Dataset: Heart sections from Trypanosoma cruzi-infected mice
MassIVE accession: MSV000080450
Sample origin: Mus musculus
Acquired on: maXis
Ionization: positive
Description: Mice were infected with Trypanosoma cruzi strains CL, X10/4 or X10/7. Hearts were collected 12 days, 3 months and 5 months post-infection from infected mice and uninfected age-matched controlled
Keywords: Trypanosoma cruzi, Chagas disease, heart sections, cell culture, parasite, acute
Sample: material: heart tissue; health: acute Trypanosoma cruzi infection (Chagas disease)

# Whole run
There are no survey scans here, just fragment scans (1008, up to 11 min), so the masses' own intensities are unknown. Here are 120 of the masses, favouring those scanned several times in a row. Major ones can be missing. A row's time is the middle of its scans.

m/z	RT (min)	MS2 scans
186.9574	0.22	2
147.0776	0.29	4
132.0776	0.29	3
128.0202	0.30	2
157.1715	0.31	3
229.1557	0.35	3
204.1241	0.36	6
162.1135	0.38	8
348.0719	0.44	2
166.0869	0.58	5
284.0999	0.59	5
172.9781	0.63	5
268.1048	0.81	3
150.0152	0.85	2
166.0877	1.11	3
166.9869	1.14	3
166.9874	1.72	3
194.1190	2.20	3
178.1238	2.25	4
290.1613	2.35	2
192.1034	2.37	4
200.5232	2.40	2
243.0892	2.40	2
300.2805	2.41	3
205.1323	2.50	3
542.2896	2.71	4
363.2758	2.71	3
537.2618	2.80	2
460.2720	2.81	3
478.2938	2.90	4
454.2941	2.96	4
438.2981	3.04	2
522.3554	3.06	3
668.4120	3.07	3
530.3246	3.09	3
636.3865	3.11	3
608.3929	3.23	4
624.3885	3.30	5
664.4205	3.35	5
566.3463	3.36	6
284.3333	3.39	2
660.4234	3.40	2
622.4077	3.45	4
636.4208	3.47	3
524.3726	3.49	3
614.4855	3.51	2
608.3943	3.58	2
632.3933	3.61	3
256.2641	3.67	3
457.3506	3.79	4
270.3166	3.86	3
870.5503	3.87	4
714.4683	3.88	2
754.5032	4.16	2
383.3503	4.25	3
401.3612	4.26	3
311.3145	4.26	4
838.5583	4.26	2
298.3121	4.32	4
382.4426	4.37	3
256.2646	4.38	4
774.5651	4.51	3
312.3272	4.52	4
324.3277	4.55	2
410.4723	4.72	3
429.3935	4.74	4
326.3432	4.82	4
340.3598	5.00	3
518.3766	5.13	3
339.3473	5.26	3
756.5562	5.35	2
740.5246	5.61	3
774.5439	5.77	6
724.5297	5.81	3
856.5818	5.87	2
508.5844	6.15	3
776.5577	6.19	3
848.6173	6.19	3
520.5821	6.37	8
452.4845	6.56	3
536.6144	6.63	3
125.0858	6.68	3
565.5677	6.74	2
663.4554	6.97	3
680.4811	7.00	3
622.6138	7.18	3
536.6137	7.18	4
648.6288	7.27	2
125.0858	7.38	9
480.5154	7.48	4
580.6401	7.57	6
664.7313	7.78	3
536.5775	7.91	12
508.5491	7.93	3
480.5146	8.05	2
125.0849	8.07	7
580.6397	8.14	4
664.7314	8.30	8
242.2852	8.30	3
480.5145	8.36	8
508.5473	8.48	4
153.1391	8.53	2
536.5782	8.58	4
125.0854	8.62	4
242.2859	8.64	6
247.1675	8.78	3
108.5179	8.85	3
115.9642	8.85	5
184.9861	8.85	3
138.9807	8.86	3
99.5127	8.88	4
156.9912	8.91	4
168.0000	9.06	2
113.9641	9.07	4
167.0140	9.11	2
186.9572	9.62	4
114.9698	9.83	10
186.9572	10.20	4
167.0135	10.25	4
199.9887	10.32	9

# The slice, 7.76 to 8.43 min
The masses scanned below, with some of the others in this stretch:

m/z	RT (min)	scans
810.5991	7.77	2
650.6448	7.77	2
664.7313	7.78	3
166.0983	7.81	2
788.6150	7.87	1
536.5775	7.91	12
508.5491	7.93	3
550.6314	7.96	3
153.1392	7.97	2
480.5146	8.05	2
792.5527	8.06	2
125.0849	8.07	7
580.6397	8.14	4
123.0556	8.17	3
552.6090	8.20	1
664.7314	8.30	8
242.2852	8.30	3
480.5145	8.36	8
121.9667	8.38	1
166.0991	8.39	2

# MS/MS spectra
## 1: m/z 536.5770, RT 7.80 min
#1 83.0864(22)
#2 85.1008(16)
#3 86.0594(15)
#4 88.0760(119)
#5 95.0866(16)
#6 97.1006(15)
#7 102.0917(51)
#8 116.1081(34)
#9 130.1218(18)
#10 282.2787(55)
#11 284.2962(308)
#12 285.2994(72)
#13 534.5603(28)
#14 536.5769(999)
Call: Tentatively N-octadecyloctadecanamide, CCCCCCCCCCCCCCCCCCNC(=O)CCCCCCCCCCCCCCCCC or a related isomer (C36H73NO, [M+H]+). (p = 0.52).
Fragment ions:
  536.5769: C36H74NO+ precursor
  284.2962: C18H38NO+
  282.2787: C18H36NO+
  130.1218: C7H16NO+
  116.1081: C6H14NO+
  102.0917: C5H12NO+
  97.1006: C7H13+
  95.0866: C7H11+
  88.0760: C4H10NO+
  86.0594: C4H8NO+
  85.1008: C6H13+
  83.0864: C6H11+

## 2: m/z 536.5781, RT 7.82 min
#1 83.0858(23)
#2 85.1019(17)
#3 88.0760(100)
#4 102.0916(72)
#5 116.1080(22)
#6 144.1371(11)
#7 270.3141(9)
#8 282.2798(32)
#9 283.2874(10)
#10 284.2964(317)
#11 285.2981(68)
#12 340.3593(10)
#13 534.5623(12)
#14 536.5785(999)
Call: Tentatively N-octadecyloctadecanamide, CCCCCCCCCCCCCCCCCCNC(=O)CCCCCCCCCCCCCCCCC or a related isomer (C36H73NO, [M+H]+). (p = 0.52).
Fragment ions:
  536.5785: C36H74NO+ precursor
  284.2964: C18H38NO+
  282.2798: C18H36NO+
  116.1080: C6H14NO+
  102.0916: C5H12NO+
  88.0760: C4H10NO+
  85.1019: C6H13+
  83.0858: C6H11+

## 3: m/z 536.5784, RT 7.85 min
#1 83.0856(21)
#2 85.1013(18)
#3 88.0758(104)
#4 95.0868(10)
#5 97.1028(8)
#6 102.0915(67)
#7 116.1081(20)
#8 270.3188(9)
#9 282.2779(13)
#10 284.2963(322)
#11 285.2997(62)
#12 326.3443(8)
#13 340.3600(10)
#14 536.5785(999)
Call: Tentatively N-octadecyloctadecanamide, CCCCCCCCCCCCCCCCCCNC(=O)CCCCCCCCCCCCCCCCC or a related isomer (C36H73NO, [M+H]+). (p = 0.52). Likely class: Fatty Acyls.
Fragment ions:
  536.5785: C36H74NO+ precursor
  284.2963: C18H38NO+
  282.2779: C18H36NO+
  116.1081: C6H14NO+
  102.0915: C5H12NO+
  88.0758: C4H10NO+
  85.1013: C6H13+
  83.0856: C6H11+

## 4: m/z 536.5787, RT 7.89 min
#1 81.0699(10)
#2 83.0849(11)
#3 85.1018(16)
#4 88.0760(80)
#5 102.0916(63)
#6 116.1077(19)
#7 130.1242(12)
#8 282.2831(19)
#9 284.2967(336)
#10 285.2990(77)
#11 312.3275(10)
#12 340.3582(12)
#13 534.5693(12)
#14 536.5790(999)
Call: Tentatively N-octadecyloctadecanamide, CCCCCCCCCCCCCCCCCCNC(=O)CCCCCCCCCCCCCCCCC or a related isomer (C36H73NO, [M+H]+). (p = 0.52). Likely class: Fatty Acyls.
Fragment ions:
  536.5790: C36H74NO+ precursor
  284.2967: C18H38NO+
  116.1077: C6H14NO+
  102.0916: C5H12NO+
  88.0760: C4H10NO+
  85.1018: C6H13+

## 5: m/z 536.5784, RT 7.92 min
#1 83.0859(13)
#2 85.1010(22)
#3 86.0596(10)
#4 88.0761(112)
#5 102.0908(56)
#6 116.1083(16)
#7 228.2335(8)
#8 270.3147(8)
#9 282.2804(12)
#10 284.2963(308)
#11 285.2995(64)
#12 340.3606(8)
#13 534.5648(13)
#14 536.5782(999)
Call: Tentatively N-octadecyloctadecanamide, CCCCCCCCCCCCCCCCCCNC(=O)CCCCCCCCCCCCCCCCC or a related isomer (C36H73NO, [M+H]+). (p = 0.52).
Fragment ions:
  536.5782: C36H74NO+ precursor
  284.2963: C18H38NO+
  116.1083: C6H14NO+
  102.0908: C5H12NO+
  88.0761: C4H10NO+
  85.1010: C6H13+
  83.0859: C6H11+

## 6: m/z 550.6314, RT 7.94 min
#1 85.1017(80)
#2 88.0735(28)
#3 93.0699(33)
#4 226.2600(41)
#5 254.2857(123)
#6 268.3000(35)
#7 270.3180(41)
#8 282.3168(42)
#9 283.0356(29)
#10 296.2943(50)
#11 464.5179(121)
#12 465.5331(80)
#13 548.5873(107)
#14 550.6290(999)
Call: Tentative composition C38H80N+. This scan alone may not settle the call.

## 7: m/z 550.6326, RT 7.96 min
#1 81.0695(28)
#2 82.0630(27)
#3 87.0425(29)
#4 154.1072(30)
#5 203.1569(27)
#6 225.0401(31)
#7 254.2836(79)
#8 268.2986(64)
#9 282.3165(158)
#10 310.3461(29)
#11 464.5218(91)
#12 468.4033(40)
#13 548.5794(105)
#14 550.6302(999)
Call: Tentative composition C38H80N+. This scan alone may not settle the call.

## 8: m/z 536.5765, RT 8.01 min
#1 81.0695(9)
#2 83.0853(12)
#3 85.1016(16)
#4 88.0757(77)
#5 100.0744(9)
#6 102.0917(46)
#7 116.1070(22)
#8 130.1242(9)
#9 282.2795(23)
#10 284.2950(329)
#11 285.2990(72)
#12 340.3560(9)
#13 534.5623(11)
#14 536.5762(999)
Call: Tentatively N-octadecyloctadecanamide, CCCCCCCCCCCCCCCCCCNC(=O)CCCCCCCCCCCCCCCCC or a related isomer (C36H73NO, [M+H]+). (p = 0.52).
Fragment ions:
  536.5762: C36H74NO+ precursor
  284.2950: C18H38NO+
  282.2795: C18H36NO+
  116.1070: C6H14NO+
  102.0917: C5H12NO+
  88.0757: C4H10NO+
  85.1016: C6H13+

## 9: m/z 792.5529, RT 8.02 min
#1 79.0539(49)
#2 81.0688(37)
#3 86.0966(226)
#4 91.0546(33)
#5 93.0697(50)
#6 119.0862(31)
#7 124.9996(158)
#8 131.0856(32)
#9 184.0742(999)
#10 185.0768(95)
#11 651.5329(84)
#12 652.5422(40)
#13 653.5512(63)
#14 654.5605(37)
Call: The ion is C45H79NO8P+. (p = 0.91). Likely class: Glycerophospholipids. This scan alone may not settle the call.
Fragment ions:
  653.5512: C43H73O4+
  93.0697: C7H9+
  86.0966: C5H12N+
  79.0539: C6H7+

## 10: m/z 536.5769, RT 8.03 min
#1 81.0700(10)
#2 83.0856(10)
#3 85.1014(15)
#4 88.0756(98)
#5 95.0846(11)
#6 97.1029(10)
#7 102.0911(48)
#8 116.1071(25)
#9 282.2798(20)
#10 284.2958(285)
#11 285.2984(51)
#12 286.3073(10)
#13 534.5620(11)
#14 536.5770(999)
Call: Tentatively N-octadecyloctadecanamide, CCCCCCCCCCCCCCCCCCNC(=O)CCCCCCCCCCCCCCCCC or a related isomer (C36H73NO, [M+H]+). (p = 0.52).
Fragment ions:
  536.5770: C36H74NO+ precursor
  284.2958: C18H38NO+
  282.2798: C18H36NO+
  116.1071: C6H14NO+
  102.0911: C5H12NO+
  88.0756: C4H10NO+
  85.1014: C6H13+

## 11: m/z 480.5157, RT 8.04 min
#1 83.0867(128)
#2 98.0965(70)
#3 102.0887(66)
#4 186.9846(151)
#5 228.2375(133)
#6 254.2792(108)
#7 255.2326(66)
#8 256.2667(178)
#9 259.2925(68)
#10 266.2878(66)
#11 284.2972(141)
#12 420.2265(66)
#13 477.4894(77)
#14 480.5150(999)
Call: Tentative composition C32H66NO+. This scan alone may not settle the call.

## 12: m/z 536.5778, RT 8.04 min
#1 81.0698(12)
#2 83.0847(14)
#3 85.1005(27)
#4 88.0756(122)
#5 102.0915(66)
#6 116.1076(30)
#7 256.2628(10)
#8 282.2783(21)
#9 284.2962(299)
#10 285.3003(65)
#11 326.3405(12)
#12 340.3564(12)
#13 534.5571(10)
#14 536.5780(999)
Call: Tentatively N-octadecyloctadecanamide, CCCCCCCCCCCCCCCCCCNC(=O)CCCCCCCCCCCCCCCCC or a related isomer (C36H73NO, [M+H]+). (p = 0.52).
Fragment ions:
  536.5780: C36H74NO+ precursor
  284.2962: C18H38NO+
  282.2783: C18H36NO+
  116.1076: C6H14NO+
  102.0915: C5H12NO+
  88.0756: C4H10NO+
  85.1005: C6H13+
  83.0847: C6H11+
  81.0698: C6H9+

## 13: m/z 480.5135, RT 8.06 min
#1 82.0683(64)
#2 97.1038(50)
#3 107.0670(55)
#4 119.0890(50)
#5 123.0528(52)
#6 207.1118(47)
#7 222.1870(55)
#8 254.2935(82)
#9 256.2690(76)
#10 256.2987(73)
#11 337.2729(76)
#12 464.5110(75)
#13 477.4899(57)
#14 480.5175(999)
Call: Tentative composition C32H66NO+. This scan alone may not settle the call.

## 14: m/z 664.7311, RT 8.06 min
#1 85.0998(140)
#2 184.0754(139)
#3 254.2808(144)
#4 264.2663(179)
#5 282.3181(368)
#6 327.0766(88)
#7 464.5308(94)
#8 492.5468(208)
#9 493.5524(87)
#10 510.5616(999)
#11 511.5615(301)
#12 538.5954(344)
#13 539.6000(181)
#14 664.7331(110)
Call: Reads as inorganic or metal-containing ion. This scan alone may not settle the call. (p = 0.63)

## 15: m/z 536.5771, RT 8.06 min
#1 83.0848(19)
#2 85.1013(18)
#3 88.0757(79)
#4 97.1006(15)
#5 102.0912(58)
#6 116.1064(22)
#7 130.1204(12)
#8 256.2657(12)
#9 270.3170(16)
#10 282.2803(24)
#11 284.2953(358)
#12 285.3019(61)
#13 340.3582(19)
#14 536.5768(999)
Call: Tentatively N-octadecyloctadecanamide, CCCCCCCCCCCCCCCCCCNC(=O)CCCCCCCCCCCCCCCCC or a related isomer (C36H73NO, [M+H]+). (p = 0.52). Likely class: Fatty Acyls.
Fragment ions:
  536.5768: C36H74NO+ precursor
  340.3582: C22H46NO+
  284.2953: C18H38NO+
  282.2803: C18H36NO+
  270.3170: C18H40N+
  116.1064: C6H14NO+
  102.0912: C5H12NO+
  97.1006: C7H13+
  88.0757: C4H10NO+
  85.1013: C6H13+
  83.0848: C6H11+

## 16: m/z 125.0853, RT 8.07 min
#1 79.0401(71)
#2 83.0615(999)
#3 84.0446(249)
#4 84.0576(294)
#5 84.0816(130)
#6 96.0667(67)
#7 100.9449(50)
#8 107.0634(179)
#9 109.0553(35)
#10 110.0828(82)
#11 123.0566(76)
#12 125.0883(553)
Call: Low-mass fragments fit 84.0816 C5H10N+.

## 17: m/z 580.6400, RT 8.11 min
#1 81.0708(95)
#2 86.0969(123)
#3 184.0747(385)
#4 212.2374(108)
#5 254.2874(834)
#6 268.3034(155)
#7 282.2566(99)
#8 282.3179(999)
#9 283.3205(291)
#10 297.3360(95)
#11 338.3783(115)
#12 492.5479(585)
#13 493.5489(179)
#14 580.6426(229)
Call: Ranked ion formulas (unconfirmed): C39H82NO+ 0.50. Top candidate: [M+H]+ of C39H81NO. Under C39H82NO+: peaks explained: 492.5479 C34H70N+, 338.3783 C23H48N+, 282.3179 C19H40N+, 268.3034 C18H38N+, 254.2874 C17H36N+, 212.2374 C14H30N+, 86.0969 C5H12N+, 81.0708 C6H9+.

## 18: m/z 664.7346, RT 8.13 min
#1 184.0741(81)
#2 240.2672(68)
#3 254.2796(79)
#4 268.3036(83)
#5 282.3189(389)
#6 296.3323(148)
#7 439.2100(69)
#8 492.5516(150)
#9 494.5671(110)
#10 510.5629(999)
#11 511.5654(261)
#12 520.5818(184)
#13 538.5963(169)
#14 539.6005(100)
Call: Reads as inorganic or metal-containing ion. This scan alone may not settle the call. (p = 0.75)

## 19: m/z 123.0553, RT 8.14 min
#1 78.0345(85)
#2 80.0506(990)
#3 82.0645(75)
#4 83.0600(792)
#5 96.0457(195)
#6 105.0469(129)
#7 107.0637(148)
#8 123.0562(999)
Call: Likely Nicotinamide, NC(=O)c1cccnc1 (C6H6N2O, [M+H]+). (p = 0.90).
Fragment ions:
  123.0562: C6H7N2O+ precursor
  96.0457: C5H6NO+ (HCN lost)
  80.0506: C5H6N+ (HNCO lost)
  78.0345: C5H4N+ (CH3NO lost)
Structure candidates for C6H6N2O [M+H]+, most likely first:
  0.90 Nicotinamide, NC(=O)c1cccnc1
  0.10 not listed

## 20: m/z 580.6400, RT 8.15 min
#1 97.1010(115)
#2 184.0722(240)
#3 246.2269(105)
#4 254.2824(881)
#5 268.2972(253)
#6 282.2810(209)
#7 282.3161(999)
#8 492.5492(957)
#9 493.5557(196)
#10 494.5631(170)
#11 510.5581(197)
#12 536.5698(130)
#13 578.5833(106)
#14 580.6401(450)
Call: Tentative composition C39H82NO+. (p = 0.59).
Fragment ions:
  580.6401: C39H82NO+ precursor
  510.5581: C34H72NO+ (C5H10 lost)
  494.5631: C34H72N+ (C5H10O lost)
  492.5492: C34H70N+ (C5H12O lost)
  282.3161: C19H40N+
  268.2972: C18H38N+
  254.2824: C17H36N+
  97.1010: C7H13+

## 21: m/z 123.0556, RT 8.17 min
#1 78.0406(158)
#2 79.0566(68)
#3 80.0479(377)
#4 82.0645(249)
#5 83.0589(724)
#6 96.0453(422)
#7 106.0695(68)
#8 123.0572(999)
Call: Precursor loses HCN to 96.0453. Ranked ion formulas (unconfirmed): C6H7N2O+ 0.75. Top candidate: [M+H]+ of C6H6N2O. Under C6H7N2O+: peaks explained: 96.0453 C5H6NO+, 80.0479 C5H6N+.

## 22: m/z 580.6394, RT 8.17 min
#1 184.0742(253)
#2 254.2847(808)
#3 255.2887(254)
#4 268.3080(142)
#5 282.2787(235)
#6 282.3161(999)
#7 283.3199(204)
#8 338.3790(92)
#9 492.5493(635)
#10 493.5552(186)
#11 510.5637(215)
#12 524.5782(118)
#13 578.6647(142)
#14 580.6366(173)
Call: Tentative composition C39H82NO+. (p = 0.81).
Fragment ions:
  580.6366: C39H82NO+ precursor
  524.5782: C35H74NO+ (C4H8 lost)
  510.5637: C34H72NO+ (C5H10 lost)
  492.5493: C34H70N+ (C5H12O lost)
  338.3790: C23H48N+
  282.3161: C19H40N+
  254.2847: C17H36N+

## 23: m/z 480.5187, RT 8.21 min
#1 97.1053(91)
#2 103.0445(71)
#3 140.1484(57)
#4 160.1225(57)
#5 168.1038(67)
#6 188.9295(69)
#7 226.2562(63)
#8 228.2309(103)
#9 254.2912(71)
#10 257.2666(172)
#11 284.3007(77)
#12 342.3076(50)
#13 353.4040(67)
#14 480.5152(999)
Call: Tentative composition C32H66NO+. This scan alone may not settle the call.

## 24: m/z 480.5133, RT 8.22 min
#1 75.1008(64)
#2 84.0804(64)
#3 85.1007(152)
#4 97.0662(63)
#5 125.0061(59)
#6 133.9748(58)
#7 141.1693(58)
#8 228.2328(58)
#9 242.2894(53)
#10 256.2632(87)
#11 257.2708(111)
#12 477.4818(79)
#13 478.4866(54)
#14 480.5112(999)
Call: Tentative composition C32H66NO+.

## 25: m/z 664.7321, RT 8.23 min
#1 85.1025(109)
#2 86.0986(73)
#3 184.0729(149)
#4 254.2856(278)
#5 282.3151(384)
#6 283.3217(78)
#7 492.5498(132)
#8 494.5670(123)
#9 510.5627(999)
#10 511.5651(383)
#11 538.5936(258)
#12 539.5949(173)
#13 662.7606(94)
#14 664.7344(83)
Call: Reads as inorganic or metal-containing ion. This scan alone may not settle the call. (p = 0.68)

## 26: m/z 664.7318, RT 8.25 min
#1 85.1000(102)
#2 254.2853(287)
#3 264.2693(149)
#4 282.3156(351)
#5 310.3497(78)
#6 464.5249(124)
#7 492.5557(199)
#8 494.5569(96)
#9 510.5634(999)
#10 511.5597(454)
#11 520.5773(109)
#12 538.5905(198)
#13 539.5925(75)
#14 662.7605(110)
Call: Reads as inorganic or metal-containing ion. This scan alone may not settle the call. (p = 0.64)

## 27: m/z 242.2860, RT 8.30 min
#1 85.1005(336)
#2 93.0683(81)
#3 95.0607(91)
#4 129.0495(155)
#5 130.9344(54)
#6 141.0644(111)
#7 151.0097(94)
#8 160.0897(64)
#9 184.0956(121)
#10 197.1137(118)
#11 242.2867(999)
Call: Tentative composition C16H36N+.

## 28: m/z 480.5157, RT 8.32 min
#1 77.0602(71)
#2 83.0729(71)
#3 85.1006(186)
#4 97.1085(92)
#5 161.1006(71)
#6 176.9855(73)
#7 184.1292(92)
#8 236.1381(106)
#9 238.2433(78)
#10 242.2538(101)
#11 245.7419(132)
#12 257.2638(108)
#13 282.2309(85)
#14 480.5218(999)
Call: Low-mass fragments fit 85.1006 C6H13+, 77.0602 C3H9O2+.

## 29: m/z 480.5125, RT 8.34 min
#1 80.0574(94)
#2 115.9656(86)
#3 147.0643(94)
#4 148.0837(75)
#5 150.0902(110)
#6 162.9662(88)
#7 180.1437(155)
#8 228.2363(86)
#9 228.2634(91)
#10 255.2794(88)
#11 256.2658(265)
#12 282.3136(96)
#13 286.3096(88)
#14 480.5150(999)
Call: Tentative composition C32H66NO+. This scan alone may not settle the call.

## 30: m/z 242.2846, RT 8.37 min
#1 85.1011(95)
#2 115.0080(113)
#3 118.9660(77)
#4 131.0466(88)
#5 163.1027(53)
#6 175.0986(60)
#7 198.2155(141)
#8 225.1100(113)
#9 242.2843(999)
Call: Tentative composition C16H36N+.

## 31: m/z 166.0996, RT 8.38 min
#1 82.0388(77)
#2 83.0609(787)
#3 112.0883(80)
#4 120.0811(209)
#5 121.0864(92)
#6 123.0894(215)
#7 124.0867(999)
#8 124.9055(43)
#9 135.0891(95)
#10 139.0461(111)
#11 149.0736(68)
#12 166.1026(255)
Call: Ranked ion formulas (unconfirmed): C8H12N3O+ 0.22.

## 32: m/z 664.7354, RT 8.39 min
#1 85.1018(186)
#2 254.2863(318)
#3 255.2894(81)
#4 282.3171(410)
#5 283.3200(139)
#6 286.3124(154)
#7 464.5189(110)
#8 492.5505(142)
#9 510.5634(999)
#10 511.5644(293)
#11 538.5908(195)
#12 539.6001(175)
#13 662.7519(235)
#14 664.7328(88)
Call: Low-mass fragments fit 85.1018 C6H13+. Ranked ion formulas (unconfirmed): C45H94NO+ 0.30.

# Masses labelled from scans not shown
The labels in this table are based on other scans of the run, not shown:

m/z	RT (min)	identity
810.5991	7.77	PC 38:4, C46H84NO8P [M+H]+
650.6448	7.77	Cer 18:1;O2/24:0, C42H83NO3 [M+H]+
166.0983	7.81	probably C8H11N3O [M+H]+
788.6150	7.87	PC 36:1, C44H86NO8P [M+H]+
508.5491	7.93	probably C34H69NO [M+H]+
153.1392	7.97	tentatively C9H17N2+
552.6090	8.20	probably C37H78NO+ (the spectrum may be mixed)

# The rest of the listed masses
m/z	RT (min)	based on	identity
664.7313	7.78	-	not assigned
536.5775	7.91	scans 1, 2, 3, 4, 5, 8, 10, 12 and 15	tentatively N-octadecyloctadecanamide or an isomer, C36H73NO [M+H]+, usually a lab contaminant
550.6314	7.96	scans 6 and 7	tentatively C38H80N+
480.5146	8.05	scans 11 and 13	tentatively C32H66NO+
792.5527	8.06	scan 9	probably C45H79NO8P+
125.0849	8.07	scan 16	not assigned
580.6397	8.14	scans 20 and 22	tentatively C39H82NO+
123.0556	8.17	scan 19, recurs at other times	likely Nicotinamide, C6H6N2O [M+H]+ (perhaps background, or a peak's tail)
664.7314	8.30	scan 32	not assigned
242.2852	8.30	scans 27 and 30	tentatively C16H36N+
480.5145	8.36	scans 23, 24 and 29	tentatively C32H66NO+
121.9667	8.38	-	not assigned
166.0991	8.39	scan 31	not assigned